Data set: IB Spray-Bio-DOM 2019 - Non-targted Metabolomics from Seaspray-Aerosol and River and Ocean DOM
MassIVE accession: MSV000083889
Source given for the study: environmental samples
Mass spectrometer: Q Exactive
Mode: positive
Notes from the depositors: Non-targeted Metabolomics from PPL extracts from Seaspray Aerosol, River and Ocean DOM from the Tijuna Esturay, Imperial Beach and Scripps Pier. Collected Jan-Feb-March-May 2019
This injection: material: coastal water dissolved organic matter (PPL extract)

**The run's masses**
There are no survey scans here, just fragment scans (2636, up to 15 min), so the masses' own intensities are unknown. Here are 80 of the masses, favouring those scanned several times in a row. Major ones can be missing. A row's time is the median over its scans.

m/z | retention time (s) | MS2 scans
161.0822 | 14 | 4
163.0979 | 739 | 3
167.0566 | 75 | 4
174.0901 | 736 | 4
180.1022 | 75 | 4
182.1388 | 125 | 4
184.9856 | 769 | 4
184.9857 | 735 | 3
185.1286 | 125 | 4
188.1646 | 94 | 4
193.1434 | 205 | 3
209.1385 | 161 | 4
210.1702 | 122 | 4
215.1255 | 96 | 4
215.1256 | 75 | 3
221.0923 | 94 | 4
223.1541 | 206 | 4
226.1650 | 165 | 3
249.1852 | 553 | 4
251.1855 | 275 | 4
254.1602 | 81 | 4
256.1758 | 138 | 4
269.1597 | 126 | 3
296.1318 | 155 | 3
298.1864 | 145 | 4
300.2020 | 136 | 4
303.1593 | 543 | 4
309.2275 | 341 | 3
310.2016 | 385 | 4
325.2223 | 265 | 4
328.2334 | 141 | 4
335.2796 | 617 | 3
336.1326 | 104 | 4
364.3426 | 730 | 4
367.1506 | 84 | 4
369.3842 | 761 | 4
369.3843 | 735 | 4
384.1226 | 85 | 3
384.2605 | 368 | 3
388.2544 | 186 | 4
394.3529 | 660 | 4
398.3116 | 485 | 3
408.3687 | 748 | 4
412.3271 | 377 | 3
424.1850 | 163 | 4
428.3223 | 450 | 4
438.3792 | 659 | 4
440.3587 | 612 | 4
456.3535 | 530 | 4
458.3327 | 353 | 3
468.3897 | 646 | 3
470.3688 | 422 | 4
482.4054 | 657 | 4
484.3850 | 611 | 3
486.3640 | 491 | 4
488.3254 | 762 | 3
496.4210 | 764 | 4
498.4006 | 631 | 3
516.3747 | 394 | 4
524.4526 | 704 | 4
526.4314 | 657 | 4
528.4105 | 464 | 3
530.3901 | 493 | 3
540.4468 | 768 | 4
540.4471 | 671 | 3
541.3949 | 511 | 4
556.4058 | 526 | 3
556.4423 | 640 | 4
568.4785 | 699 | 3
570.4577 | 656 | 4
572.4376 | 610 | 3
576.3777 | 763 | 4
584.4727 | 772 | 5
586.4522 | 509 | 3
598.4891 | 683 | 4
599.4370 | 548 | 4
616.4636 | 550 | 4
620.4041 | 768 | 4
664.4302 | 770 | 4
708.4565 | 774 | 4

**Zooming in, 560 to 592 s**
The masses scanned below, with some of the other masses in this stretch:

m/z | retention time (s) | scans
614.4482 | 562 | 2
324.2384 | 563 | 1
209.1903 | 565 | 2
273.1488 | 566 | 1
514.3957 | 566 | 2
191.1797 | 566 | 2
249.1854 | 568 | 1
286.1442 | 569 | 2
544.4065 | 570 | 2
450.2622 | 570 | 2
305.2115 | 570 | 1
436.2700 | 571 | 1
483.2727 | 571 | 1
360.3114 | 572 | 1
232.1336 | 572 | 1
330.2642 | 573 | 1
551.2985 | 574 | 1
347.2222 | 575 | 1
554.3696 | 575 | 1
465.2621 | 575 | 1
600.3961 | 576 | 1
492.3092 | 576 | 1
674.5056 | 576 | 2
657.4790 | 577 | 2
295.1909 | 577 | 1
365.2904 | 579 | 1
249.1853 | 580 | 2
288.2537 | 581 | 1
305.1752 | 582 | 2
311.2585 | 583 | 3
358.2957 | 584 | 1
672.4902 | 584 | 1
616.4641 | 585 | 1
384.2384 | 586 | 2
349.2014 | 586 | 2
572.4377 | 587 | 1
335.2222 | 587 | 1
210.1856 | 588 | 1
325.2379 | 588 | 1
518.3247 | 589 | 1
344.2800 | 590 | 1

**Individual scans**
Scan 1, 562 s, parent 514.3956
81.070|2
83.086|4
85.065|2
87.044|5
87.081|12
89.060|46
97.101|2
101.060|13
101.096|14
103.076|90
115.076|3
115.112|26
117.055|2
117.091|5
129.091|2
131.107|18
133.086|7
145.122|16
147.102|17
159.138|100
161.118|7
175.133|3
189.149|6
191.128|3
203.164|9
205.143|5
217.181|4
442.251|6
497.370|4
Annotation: Ion C25H56NO9+, likely [M+NH4]+ of C25H52O9; structure open. Class: Organooxygen compounds.

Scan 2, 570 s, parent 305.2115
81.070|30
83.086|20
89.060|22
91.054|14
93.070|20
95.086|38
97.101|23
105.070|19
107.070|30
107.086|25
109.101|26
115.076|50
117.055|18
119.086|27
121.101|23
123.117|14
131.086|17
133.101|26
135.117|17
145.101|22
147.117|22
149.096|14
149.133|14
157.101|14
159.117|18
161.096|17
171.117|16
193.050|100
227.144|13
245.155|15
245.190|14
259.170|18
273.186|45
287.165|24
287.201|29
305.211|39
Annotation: Mass differences fit H2O to 287.201, CH4O to 273.186, C2H6O to 259.170, C2H4O2 to 245.190. The ion is C19H29O3+.

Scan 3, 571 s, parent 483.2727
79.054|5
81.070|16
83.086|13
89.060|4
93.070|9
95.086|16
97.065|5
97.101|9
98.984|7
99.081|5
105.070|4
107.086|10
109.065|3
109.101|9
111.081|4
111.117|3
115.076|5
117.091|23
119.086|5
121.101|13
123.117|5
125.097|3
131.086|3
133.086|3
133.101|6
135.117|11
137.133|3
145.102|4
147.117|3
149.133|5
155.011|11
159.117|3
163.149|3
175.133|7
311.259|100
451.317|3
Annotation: Ion C22H44O9P+, likely [M+H]+ of C22H43O9P; structure open. Class: Glycerophospholipids.

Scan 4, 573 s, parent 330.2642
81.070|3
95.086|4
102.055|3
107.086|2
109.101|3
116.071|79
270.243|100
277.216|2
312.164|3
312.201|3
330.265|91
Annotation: The ion is C18H36NO4+. Class: Carboxylic acids and derivatives.
Possible structures for C18H35NO4 [M+H]+ (probability):
- 3-[2-carboxyethyl(dodecyl)amino]propanoic acid, CCCCCCCCCCCCN(CCC(=O)O)CCC(=O)O 7%
- CCCCCCCCCCCCNC(C(=O)O)C(C)OC(C)=O 5%
- none of these 88%

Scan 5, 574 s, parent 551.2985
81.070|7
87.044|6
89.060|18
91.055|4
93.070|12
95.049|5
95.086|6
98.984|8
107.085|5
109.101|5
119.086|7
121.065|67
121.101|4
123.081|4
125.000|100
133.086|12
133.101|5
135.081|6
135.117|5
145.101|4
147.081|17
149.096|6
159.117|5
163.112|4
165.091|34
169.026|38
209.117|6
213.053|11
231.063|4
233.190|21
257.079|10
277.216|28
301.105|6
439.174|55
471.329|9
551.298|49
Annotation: Ion C26H48O10P+, likely [M+H]+ of C26H47O10P; structure open.
Possible structures for C26H47O10P [M+H]+ (probability):
- CC(C)(C)CC(C)(C)c1ccc(OCCOCCOCCOCCOCCOCCOP(=O)(O)O)cc1 (in silico) 15%
- none of these 85%

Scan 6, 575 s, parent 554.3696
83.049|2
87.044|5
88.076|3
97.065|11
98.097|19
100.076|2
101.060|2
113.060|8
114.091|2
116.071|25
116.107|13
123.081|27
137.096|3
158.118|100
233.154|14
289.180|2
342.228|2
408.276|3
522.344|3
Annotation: The ion is C30H52NO8+. Class: Organooxygen compounds.

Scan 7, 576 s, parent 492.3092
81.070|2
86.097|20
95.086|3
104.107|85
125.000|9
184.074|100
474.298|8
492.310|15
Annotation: [M+H]+ of LPC 16:2, C24H46NO7P (rule-based lipid annotation). Double-bond position and branching are not determined.

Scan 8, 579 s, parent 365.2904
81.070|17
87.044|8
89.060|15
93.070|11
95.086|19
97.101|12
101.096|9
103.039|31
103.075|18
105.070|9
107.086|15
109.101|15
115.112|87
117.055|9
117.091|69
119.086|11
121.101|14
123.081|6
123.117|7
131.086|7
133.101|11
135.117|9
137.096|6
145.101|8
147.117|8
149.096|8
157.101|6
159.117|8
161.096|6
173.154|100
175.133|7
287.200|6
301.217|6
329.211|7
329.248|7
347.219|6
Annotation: Ion C19H41O6+, likely [M+H]+ of C19H40O6; structure open.

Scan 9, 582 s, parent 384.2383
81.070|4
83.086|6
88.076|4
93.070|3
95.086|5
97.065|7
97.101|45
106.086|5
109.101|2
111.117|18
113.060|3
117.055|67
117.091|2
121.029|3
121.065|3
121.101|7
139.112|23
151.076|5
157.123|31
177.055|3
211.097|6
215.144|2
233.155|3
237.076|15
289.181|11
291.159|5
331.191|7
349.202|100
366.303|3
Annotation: Ion C20H34NO6+, likely [M+NH4]+ of C20H30O6; structure open.

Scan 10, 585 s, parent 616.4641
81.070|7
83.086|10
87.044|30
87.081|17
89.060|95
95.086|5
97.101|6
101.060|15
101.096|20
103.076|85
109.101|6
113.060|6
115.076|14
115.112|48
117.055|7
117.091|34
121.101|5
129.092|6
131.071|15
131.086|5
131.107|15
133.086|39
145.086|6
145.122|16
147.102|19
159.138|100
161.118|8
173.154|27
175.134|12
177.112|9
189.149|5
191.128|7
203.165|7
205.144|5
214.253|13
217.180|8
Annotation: Ion C30H66NO11+, likely [M+NH4]+ of C30H62O11; structure open. Class: Organooxygen compounds.

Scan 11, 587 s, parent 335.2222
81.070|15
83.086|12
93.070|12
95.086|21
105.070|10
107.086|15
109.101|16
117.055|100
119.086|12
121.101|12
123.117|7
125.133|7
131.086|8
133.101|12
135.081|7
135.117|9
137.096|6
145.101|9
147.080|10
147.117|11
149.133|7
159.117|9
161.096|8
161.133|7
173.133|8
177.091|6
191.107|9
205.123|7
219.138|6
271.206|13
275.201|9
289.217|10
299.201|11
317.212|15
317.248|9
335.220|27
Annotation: The ion is C20H31O4+.

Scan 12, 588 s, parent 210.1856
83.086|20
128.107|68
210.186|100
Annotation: The ion is C13H24NO+.

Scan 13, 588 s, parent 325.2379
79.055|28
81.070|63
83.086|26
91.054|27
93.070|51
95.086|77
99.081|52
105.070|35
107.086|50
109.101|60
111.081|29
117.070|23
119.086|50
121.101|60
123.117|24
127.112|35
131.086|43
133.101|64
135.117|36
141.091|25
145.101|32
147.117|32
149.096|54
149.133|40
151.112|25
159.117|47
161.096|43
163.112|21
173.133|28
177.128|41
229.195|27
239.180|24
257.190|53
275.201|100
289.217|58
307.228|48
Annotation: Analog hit: FA 18:2;O3 | [M+H-H2O]+ | delta +14.0157 | +CH2. That gives C19H33O4+. The link is tentative.

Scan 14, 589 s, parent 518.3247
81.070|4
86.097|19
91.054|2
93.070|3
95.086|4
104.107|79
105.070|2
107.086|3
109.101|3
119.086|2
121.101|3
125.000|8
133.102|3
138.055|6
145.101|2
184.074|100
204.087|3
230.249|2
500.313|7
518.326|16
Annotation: [M+H]+ of LPC 18:3, C26H48NO7P (rule-based lipid annotation). The chain is known only by its carbons and double bonds.

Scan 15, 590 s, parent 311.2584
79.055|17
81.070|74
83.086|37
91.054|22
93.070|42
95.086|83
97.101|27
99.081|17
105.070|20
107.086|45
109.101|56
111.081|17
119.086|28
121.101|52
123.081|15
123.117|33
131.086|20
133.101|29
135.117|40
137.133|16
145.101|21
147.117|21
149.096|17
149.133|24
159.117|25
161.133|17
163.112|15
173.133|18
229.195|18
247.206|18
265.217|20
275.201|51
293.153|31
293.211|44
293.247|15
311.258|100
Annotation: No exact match. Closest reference: FA 20:2 ([M+H]+ 309.2788), shifted by +1.9793 (+O -CH2). Ion C19H35O3+, neutral C19H34O3. The link is tentative.

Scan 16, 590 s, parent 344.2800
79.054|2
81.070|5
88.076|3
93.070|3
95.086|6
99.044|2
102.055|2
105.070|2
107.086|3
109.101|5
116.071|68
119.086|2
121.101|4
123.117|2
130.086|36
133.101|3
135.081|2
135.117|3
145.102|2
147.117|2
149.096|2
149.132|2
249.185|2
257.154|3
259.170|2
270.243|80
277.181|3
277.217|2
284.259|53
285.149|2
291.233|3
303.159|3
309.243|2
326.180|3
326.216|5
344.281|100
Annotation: The ion is C19H38NO4+.

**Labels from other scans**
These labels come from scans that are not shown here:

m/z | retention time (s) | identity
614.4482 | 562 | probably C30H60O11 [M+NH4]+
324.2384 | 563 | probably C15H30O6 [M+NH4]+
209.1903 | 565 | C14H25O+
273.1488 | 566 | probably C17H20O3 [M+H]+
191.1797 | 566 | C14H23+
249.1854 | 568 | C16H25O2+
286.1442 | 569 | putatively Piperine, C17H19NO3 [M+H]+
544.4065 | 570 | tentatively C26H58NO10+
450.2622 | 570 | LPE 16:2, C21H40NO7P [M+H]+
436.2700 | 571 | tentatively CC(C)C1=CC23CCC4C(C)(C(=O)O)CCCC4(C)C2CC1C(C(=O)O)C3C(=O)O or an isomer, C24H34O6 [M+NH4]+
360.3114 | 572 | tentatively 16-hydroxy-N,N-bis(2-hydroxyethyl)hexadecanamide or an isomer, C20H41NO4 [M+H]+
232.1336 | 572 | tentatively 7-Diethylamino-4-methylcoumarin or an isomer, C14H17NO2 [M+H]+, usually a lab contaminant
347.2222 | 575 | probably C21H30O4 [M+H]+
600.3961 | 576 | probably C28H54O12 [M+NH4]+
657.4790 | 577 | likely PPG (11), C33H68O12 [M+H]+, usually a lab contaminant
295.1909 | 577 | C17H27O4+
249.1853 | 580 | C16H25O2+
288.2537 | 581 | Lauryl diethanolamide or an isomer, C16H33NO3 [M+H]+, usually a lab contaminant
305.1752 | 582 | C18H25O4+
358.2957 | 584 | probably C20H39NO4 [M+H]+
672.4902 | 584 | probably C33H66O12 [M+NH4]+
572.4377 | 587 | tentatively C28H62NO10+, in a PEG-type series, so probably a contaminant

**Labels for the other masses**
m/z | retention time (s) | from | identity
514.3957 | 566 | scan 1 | probably C25H52O9 [M+NH4]+
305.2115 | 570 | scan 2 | C19H29O3+
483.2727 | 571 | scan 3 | probably C22H43O9P [M+H]+
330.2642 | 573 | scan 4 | C18H36NO4+
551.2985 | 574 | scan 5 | probably C26H47O10P [M+H]+
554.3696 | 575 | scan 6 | C30H52NO8+
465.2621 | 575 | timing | probably [M+H-H2O]+ of the molecule that gives 483.2727 (C22H43O9P)
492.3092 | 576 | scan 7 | LPC 16:2, C24H46NO7P [M+H]+
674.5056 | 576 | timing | probably [M+NH4]+ of the molecule that gives 657.4790 (likely PPG (11)), usually a lab contaminant
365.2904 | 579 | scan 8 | probably C19H40O6 [M+H]+
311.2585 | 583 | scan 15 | probably C19H34O3 [M+H]+
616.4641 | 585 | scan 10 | probably C30H62O11 [M+NH4]+, in a PEG-type series, so probably a contaminant
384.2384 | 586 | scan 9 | probably C20H30O6 [M+NH4]+
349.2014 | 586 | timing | probably [M+H-H2O]+ of the molecule that gives 384.2384 (C20H30O6)
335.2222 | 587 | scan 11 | C20H31O4+
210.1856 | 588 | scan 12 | C13H24NO+
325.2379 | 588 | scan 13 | C19H33O4+
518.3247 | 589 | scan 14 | LPC 18:3, C26H48NO7P [M+H]+
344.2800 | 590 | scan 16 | C19H38NO4+

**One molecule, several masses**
- At 571 s, 2 masses probably come from one molecule, C22H43O9P: 483.2727 [M+H]+ and 465.2621 [M+H-H2O]+.
- At 577 s, 2 masses probably come from one molecule, likely PPG (11) (C33H68O12), usually a lab contaminant: 657.4790 [M+H]+ and 674.5056 [M+NH4]+.
- At 586 s, 2 masses probably come from one molecule, C20H30O6: 384.2384 [M+NH4]+ and 349.2014 [M+H-H2O]+.